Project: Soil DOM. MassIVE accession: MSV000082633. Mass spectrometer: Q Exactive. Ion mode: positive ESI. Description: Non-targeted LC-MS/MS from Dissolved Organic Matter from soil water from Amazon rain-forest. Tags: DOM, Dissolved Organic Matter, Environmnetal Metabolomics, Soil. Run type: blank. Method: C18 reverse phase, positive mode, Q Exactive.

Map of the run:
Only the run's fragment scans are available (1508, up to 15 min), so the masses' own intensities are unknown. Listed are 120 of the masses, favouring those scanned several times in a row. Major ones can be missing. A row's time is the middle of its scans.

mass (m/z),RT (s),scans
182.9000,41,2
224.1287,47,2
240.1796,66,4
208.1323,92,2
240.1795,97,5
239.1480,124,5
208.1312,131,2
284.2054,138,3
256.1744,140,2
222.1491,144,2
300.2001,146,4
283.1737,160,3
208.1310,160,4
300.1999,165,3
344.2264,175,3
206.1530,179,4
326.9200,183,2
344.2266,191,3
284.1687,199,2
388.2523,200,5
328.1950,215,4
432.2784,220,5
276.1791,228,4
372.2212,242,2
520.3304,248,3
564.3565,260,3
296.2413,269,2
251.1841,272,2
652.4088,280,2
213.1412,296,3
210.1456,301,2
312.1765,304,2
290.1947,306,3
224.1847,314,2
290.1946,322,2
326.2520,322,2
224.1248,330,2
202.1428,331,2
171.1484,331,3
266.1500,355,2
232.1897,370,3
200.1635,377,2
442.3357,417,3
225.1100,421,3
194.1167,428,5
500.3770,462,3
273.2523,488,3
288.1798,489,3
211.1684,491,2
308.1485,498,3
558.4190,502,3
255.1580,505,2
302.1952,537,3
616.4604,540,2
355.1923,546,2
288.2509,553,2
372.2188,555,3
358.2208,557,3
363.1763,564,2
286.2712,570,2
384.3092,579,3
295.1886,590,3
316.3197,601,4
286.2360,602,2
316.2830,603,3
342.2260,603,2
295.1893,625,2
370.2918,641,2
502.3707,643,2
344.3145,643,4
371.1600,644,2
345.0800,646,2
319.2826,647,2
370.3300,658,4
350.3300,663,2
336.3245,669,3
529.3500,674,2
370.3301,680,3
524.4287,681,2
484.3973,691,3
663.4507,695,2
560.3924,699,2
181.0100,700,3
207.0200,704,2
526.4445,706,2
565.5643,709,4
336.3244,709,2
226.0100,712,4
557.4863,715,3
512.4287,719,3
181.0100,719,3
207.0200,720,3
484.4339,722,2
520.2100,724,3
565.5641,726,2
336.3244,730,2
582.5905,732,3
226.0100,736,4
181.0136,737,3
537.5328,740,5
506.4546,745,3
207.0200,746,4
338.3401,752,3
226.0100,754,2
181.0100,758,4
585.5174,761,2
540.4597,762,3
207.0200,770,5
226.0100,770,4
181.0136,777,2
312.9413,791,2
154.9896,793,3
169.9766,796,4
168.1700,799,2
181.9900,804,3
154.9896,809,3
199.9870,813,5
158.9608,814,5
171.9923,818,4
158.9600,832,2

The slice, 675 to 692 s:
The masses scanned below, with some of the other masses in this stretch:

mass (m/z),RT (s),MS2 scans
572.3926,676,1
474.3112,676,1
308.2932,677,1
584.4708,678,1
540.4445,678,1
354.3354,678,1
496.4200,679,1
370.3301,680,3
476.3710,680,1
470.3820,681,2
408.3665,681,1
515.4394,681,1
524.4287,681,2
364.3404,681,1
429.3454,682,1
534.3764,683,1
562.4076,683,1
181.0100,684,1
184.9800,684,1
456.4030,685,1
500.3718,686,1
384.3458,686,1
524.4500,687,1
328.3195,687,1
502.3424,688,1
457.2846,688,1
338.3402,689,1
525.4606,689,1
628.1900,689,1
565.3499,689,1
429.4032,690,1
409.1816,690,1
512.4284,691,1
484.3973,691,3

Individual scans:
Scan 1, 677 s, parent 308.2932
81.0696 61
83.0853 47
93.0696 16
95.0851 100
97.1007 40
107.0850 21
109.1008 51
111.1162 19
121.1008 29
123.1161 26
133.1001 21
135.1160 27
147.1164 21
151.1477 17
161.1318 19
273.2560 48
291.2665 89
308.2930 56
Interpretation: Ion C20H38NO+, likely [M+H]+ of C20H37NO; structure open. Estimated probability 0.89.
Peak formulas, by exact mass: 81.0696 C6H9+ | 83.0853 C6H11+ | 93.0696 C7H9+ | 95.0851 C7H11+ | 97.1007 C7H13+ | 107.0850 C8H11+ | 109.1008 C8H13+ | 111.1162 C8H15+ | 121.1008 C9H13+ | 123.1161 C9H15+ | 133.1001 C10H13+ | 135.1160 C10H15+ | 147.1164 C11H15+ | 151.1477 C11H19+ | 161.1318 C12H17+ | 273.2560 C20H33+ loss of H2O + NH3 | 291.2665 C20H35O+ loss of NH3 | 308.2930 C20H38NO+ (precursor)

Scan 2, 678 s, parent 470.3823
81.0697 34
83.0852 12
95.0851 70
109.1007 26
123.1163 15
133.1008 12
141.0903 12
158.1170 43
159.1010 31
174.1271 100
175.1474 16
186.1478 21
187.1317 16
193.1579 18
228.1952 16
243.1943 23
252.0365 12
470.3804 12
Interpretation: Tentative composition C27H52NO5+. A better scan would help confirm this. Estimated probability 0.70.
Peak formulas, by exact mass: 81.0697 C6H9+ | 83.0852 C6H11+ | 95.0851 C7H11+ | 109.1007 C8H13+ | 123.1163 C9H15+ | 133.1008 C10H13+ | 141.0903 C8H13O2+ | 158.1170 C8H16NO2+ | 159.1010 C8H15O3+ | 174.1271 C12H16N+ | 175.1474 C13H19+ | 186.1478 C10H20NO2+ | 187.1317 C10H19O3+ | 193.1579 C13H21O+ | 228.1952 C13H26NO2+ | 243.1943 C14H27O3+ | 470.3804 C27H52NO5+ (precursor)

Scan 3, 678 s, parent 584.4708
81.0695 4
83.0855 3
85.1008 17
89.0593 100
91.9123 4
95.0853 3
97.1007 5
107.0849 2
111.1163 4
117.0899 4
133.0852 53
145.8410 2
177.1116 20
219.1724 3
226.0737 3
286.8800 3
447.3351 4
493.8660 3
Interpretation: Tentatively CCCCCCCCCCCCCCOCCOCCOCCOCCOCCOCCOCCOCCO or a related isomer (C30H62O9, [M+NH4]+). Estimated probability 0.57. Likely class: Organooxygen compounds.
Peak formulas, by exact mass: 85.1008 C6H13+ | 89.0593 C4H9O2+ | 97.1007 C7H13+ | 111.1163 C8H15+ | 117.0899 C6H13O2+ | 133.0852 C6H13O3+ | 177.1116 C8H17O4+

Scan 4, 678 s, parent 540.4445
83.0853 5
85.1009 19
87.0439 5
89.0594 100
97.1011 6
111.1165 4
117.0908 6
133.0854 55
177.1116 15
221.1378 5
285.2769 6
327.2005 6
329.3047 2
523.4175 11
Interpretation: Tentatively CCCCCCCCCCCCCCOCCOCCOCCOCCOCCOCCOCCO or a related isomer (C28H58O8, [M+NH4]+). Estimated probability 0.52.
Peak formulas, by exact mass: 83.0853 C6H11+ | 85.1009 C6H13+ | 87.0439 C4H7O2+ | 97.1011 C7H13+ | 117.0908 C6H13O2+ | 285.2769 C18H37O2+ | 327.2005 C14H31O8+ | 523.4175 C28H59O8+ loss of NH3

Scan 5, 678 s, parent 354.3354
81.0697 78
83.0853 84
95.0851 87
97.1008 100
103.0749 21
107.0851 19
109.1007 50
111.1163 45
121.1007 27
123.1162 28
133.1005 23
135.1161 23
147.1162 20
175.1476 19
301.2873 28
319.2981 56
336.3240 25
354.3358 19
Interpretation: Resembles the [M+H]+ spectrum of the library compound (NCCCCCCCCCCCCCCCC(=O)C1CCCCC1, m/z 338.3417); the precursor differs by +O. So [M+H]+ of C22H43NO2. The link is tentative.
Peak formulas, by exact mass: 81.0697 C6H9+ | 83.0853 C6H11+ | 95.0851 C7H11+ | 97.1008 C7H13+ | 107.0851 C8H11+ | 109.1007 C8H13+ | 111.1163 C8H15+ | 121.1007 C9H13+ | 123.1162 C9H15+ | 135.1161 C10H15+ | 319.2981 C22H39O+ loss of H2O + NH3 | 354.3358 C22H44NO2+ (precursor)

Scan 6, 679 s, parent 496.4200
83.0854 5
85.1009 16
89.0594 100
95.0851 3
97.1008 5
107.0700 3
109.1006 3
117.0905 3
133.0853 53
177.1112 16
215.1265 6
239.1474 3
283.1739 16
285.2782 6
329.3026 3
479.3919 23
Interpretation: Ion C26H58NO7+, likely [M+NH4]+ of C26H54O7; structure open. A better scan would help confirm this. Estimated probability 0.89.
Possible structures for C26H54O7 [M+NH4]+ (probability): 3,6,9,12,15,18-Hexaoxadotriacontan-1-ol, CCCCCCCCCCCCCCOCCOCCOCCOCCOCCOCCO, p=0.22 | other, p=0.78
Peak formulas, by exact mass: 83.0854 C6H11+ | 85.1009 C6H13+ | 97.1008 C7H13+ | 215.1265 C11H19O4+ | 283.1739 C12H27O7+ | 479.3919 C26H55O7+ loss of NH3

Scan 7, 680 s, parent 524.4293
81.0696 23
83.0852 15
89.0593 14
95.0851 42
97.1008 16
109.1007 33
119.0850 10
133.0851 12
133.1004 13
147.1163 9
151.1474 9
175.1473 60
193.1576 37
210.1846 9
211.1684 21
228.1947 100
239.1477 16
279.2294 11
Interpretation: Small ions: 151.1474 C11H19+, 147.1163 C11H15+, 133.1004 C10H13+, 133.0851 C6H13O3+, 119.0850 C9H11+, 109.1007 C8H13+, 97.1008 C7H13+, 95.0851 C7H11+, 89.0593 C4H9O2+, 83.0852 C6H11+, 81.0696 C6H9+.

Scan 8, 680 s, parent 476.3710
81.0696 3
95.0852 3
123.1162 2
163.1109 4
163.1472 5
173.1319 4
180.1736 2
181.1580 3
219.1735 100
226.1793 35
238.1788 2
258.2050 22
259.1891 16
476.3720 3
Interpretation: Tentative composition C29H50NO4+. Estimated probability 0.81.
Peak formulas, by exact mass: 163.1109 C11H15O+ | 163.1472 C12H19+ | 219.1735 C15H23O+ | 226.1793 C13H24NO2+ | 258.2050 C14H28NO3+ | 259.1891 C14H27O4+ | 476.3720 C29H50NO4+ (precursor)

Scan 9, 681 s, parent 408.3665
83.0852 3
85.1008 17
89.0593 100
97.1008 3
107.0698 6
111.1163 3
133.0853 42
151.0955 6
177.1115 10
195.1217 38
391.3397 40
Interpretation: Tentatively 2-[2-[2-(2-tetradecoxyethoxy)ethoxy]ethoxy]ethanol, CCCCCCCCCCCCCCOCCOCCOCCOCCO or a related isomer (C22H46O5, [M+NH4]+). Estimated probability 0.69. Likely class: Organooxygen compounds.
Peak formulas, by exact mass: 85.1008 C6H13+ | 107.0698 C4H11O3+ | 151.0955 C6H15O4+ | 195.1217 C8H19O5+ | 391.3397 C22H47O5+ loss of NH3

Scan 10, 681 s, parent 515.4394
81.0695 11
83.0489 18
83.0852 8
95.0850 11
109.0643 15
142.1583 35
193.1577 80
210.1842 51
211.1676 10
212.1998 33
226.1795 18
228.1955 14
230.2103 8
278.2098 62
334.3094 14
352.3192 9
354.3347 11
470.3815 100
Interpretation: Precursor loses C2H7N to 470.3815. Formula candidates: C29H59N2O5+ 0.79. Assuming C29H59N2O5+: fragments: 470.3815 C27H52NO5+, 354.3347 C22H44NO2+, 352.3192 C22H42NO2+, 278.2098 C17H28NO2+, 230.2103 C13H28NO2+, 228.1955 C13H26NO2+, 226.1795 C13H24NO2+, 212.1998 C13H26NO+, 211.1676 C13H23O2+, 210.1842 C13H24NO+, 193.1577 C13H21O+, 142.1583 C9H20N+, 109.0643 C7H9O+, 95.0850 C7H11+, 83.0852 C6H11+, 83.0489 C5H7O+, 81.0695 C6H9+.

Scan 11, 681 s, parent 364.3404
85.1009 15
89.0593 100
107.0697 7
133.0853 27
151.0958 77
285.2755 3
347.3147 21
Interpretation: Tentatively 2-[2-(2-tetradecoxyethoxy)ethoxy]ethanol, CCCCCCCCCCCCCCOCCOCCOCCO or a related isomer (C20H42O4, [M+NH4]+). Estimated probability 0.61.
Peak formulas, by exact mass: 85.1009 C6H13+ | 107.0697 C4H11O3+ | 151.0958 C6H15O4+ | 347.3147 C20H43O4+ loss of NH3

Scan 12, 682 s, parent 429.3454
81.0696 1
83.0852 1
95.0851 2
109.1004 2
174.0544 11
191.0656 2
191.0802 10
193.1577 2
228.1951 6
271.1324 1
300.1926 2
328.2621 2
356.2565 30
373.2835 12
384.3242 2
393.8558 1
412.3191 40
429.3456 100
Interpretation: Tentative composition C27H45N2O2+. Estimated probability 0.81.
Peak formulas, by exact mass: 95.0851 C7H11+ | 109.1004 C8H13+ | 174.0544 C10H8NO2+ | 191.0802 C10H11N2O2+ | 193.1577 C13H21O+ | 228.1951 C13H26NO2+ | 328.2621 C22H34NO+ | 356.2565 C23H34NO2+ loss of C4H11N | 373.2835 C23H37N2O2+ loss of C4H8 | 384.3242 C26H42NO+ loss of CH3NO | 412.3191 C27H42NO2+ loss of NH3 | 429.3456 C27H45N2O2+ (precursor)

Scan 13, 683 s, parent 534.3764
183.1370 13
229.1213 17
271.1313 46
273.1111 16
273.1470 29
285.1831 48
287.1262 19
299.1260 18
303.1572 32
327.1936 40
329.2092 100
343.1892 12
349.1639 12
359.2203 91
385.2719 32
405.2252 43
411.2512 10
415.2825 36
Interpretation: Ion C31H52NO6+, likely [M+NH4]+ of C31H48O6; structure open. Estimated probability 0.94.
Peak formulas, by exact mass: 183.1370 C11H19O2+ | 229.1213 C15H17O2+ | 271.1313 C17H19O3+ | 273.1111 C16H17O4+ | 273.1470 C17H21O3+ | 285.1831 C19H25O2+ | 287.1262 C17H19O4+ | 303.1572 C18H23O4+ | 329.2092 C21H29O3+ | 349.1639 C19H25O6+ | 359.2203 C22H31O4+ | 385.2719 C25H37O3+ | 405.2252 C23H33O6+ | 415.2825 C26H39O4+

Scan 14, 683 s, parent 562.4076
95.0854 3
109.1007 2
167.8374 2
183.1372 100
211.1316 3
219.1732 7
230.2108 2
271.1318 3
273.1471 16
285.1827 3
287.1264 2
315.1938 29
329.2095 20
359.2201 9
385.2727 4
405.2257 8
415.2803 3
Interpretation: Tentative composition C33H56NO6+. Estimated probability 0.58.
Peak formulas, by exact mass: 183.1372 C11H19O2+ | 219.1732 C15H23O+ | 273.1471 C17H21O3+ | 315.1938 C20H27O3+ | 329.2095 C21H29O3+ | 359.2201 C22H31O4+ | 405.2257 C23H33O6+

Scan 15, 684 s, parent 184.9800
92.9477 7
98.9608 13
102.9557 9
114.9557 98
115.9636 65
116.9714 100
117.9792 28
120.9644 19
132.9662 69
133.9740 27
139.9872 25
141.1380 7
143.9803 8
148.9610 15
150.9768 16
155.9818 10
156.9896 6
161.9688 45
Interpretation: Likely inorganic or metal-containing ion. Estimated probability 0.80.

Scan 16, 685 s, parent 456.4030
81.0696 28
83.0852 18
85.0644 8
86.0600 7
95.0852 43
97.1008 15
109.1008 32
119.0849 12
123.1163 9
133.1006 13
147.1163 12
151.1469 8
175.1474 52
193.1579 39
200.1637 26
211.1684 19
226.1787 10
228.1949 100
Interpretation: Formula only (level 4): ion C27H54NO4+; adduct uncertain.
Peak formulas, by exact mass: 81.0696 C6H9+ | 83.0852 C6H11+ | 85.0644 C5H9O+ | 86.0600 C4H8NO+ | 95.0852 C7H11+ | 97.1008 C7H13+ | 109.1008 C8H13+ | 119.0849 C9H11+ | 123.1163 C9H15+ | 133.1006 C10H13+ | 147.1163 C11H15+ | 151.1469 C11H19+ | 175.1474 C13H19+ | 193.1579 C13H21O+ | 200.1637 C11H22NO2+ | 211.1684 C13H23O2+ | 226.1787 C13H24NO2+ | 228.1949 C13H26NO2+

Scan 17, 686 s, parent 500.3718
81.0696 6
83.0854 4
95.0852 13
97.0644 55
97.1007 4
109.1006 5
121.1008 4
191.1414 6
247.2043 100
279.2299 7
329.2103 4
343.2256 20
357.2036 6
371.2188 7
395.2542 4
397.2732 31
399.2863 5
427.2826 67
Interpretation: Ion C31H50NO4+, likely [M+NH4]+ of C31H46O4; structure open. Estimated probability 0.84.
Peak formulas, by exact mass: 81.0696 C6H9+ | 83.0854 C6H11+ | 95.0852 C7H11+ | 97.0644 C6H9O+ | 97.1007 C7H13+ | 109.1006 C8H13+ | 121.1008 C9H13+ | 191.1414 C13H19O+ | 247.2043 C17H27O+ | 279.2299 C18H31O2+ | 329.2103 C21H29O3+ | 343.2256 C22H31O3+ | 357.2036 C22H29O4+ | 397.2732 C26H37O3+ | 427.2826 C27H39O4+ loss of C4H11N

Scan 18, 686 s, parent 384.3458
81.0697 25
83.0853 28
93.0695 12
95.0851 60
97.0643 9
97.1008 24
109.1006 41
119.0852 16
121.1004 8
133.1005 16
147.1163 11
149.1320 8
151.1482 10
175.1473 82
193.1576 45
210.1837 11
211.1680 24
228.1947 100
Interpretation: The ion is C23H46NO3+. Estimated probability 0.98.
Peak formulas, by exact mass: 81.0697 C6H9+ | 83.0853 C6H11+ | 93.0695 C7H9+ | 95.0851 C7H11+ | 97.0643 C6H9O+ | 97.1008 C7H13+ | 109.1006 C8H13+ | 119.0852 C9H11+ | 121.1004 C9H13+ | 133.1005 C10H13+ | 147.1163 C11H15+ | 149.1320 C11H17+ | 151.1482 C11H19+ | 175.1473 C13H19+ | 193.1576 C13H21O+ | 210.1837 C13H24NO+ | 211.1680 C13H23O2+ | 228.1947 C13H26NO2+

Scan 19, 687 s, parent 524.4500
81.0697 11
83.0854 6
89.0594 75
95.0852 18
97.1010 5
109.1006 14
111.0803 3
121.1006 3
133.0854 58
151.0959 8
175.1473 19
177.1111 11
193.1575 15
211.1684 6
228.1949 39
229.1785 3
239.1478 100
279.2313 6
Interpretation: Tentative composition C28H62NO7+. Estimated probability 0.78.
Peak formulas, by exact mass: 81.0697 C6H9+ | 83.0854 C6H11+ | 95.0852 C7H11+ | 97.1010 C7H13+ | 109.1006 C8H13+ | 151.0959 C6H15O4+ | 175.1473 C13H19+ | 193.1575 C13H21O+ | 211.1684 C13H23O2+ | 228.1949 C13H26NO2+ | 239.1478 C10H23O6+ | 279.2313 C18H31O2+

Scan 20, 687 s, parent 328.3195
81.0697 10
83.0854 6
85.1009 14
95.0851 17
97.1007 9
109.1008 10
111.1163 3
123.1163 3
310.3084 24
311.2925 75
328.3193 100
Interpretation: [M+H]+ of C20H41NO2; probably NAE 18:0, CCCCCCCCCCCCCCCCCC(=O)NCCO or a near isomer. Estimated probability 0.82. Likely class: Organonitrogen compounds.
Peak formulas, by exact mass: 81.0697 C6H9+ | 83.0854 C6H11+ | 85.1009 C6H13+ | 95.0851 C7H11+ | 97.1007 C7H13+ | 109.1008 C8H13+ | 123.1163 C9H15+ | 310.3084 C20H40NO+ loss of H2O | 311.2925 C20H39O2+ loss of NH3 | 328.3193 C20H42NO2+ (precursor)

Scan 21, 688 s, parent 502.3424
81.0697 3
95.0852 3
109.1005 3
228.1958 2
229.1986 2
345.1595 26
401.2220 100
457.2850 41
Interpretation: Precursor loses C2H7N to 457.2850. Formula candidates: C30H49NO3P+ 0.25.

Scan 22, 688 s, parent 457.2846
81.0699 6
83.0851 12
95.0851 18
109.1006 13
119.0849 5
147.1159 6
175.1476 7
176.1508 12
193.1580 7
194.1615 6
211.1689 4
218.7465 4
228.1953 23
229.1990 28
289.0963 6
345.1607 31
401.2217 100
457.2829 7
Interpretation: Tentative composition C28H42O3P+. A better scan would help confirm this. Estimated probability 0.69.
Possible structures for C28H41O3P [M+H]+ (probability): CC(C)(C)c1cc(C(C)(C)C)c2op(O)oc3c(C(C)(C)C)cc(C(C)(C)C)cc3c2c1, p=0.17 | other, p=0.83
Peak formulas, by exact mass: 81.0699 C6H9+ | 83.0851 C6H11+ | 95.0851 C7H11+ | 109.1006 C8H13+ | 119.0849 C9H11+ | 147.1159 C11H15+ | 175.1476 C13H19+ | 345.1607 C20H26O3P+ | 401.2217 C24H34O3P+ loss of C4H8 | 457.2829 C28H42O3P+ (precursor)

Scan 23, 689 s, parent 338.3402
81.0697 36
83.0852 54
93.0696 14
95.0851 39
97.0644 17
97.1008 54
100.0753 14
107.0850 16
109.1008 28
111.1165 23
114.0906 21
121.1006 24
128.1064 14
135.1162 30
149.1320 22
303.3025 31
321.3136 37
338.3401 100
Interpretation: The ion is C22H44NO+. Estimated probability 1.00. Likely class: Fatty Acyls.
Peak formulas, by exact mass: 81.0697 C6H9+ | 83.0852 C6H11+ | 93.0696 C7H9+ | 95.0851 C7H11+ | 97.0644 C6H9O+ | 97.1008 C7H13+ | 100.0753 C5H10NO+ | 107.0850 C8H11+ | 109.1008 C8H13+ | 111.1165 C8H15+ | 114.0906 C6H12NO+ | 121.1006 C9H13+ | 128.1064 C7H14NO+ | 135.1162 C10H15+ | 149.1320 C11H17+ | 303.3025 C22H39+ loss of H2O + NH3 | 321.3136 C22H41O+ loss of NH3 | 338.3401 C22H44NO+ (precursor)

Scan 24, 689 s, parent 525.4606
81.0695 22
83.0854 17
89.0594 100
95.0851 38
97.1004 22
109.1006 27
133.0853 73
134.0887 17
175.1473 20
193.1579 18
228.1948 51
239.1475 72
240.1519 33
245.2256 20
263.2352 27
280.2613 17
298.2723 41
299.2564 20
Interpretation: Small ions: 133.0853 C6H13O3+, 109.1006 C8H13+, 97.1004 C7H13+, 95.0851 C7H11+, 89.0594 C4H9O2+, 83.0854 C6H11+, 81.0695 C6H9+.

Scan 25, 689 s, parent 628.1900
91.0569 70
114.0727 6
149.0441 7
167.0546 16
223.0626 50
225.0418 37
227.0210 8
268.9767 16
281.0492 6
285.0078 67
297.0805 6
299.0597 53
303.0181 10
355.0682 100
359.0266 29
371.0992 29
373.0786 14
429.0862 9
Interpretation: Likely siloxane background ion. Estimated probability 0.95.

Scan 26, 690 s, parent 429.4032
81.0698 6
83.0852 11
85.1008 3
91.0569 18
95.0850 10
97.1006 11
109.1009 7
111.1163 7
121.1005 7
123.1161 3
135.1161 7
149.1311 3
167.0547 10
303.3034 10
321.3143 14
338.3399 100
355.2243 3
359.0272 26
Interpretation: Tentative composition C25H53N2O3+. Estimated probability 0.78.
Peak formulas, by exact mass: 81.0698 C6H9+ | 83.0852 C6H11+ | 95.0850 C7H11+ | 97.1006 C7H13+ | 109.1009 C8H13+ | 111.1163 C8H15+ | 121.1005 C9H13+ | 135.1161 C10H15+ | 303.3034 C22H39+ | 321.3143 C22H41O+ | 338.3399 C22H44NO+ loss of C3H9NO2

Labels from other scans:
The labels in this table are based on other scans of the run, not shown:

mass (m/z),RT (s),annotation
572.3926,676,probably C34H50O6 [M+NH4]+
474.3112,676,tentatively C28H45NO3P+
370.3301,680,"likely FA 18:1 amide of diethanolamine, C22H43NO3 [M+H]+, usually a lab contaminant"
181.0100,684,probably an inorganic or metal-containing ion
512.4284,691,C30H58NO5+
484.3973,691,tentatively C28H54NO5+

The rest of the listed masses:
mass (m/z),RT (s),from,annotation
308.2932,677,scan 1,probably C20H37NO [M+H]+
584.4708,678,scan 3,"tentatively CCCCCCCCCCCCCCOCCOCCOCCOCCOCCOCCOCCOCCO or an isomer, C30H62O9 [M+NH4]+, usually a lab contaminant"
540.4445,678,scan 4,"tentatively CCCCCCCCCCCCCCOCCOCCOCCOCCOCCOCCOCCO or an isomer, C28H58O8 [M+NH4]+, usually a lab contaminant"
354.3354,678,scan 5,probably C22H43NO2 [M+H]+
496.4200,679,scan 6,probably C26H54O7 [M+NH4]+
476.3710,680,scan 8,tentatively C29H50NO4+
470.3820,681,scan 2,tentatively C27H52NO5+
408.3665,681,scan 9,"tentatively 2-[2-[2-(2-tetradecoxyethoxy)ethoxy]ethoxy]ethanol or an isomer, C22H46O5 [M+NH4]+, usually a lab contaminant"
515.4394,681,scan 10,unknown
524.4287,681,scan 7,unknown
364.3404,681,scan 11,"tentatively 2-[2-(2-tetradecoxyethoxy)ethoxy]ethanol or an isomer, C20H42O4 [M+NH4]+, usually a lab contaminant"
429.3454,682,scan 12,tentatively C27H45N2O2+
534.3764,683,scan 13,probably C31H48O6 [M+NH4]+
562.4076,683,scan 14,tentatively C33H56NO6+
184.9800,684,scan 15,probably an inorganic or metal-containing ion
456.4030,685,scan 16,C27H54NO4+
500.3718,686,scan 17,probably C31H46O4 [M+NH4]+
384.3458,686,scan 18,C23H46NO3+
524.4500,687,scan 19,tentatively C28H62NO7+
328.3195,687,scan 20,"likely NAE 18:0 or an isomer, C20H41NO2 [M+H]+"
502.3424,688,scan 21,unknown
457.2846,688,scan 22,tentatively C28H42O3P+
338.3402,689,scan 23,C22H44NO+
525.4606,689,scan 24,unknown
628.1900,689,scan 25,probably a siloxane background ion
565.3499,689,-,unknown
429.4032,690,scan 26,tentatively C25H53N2O3+
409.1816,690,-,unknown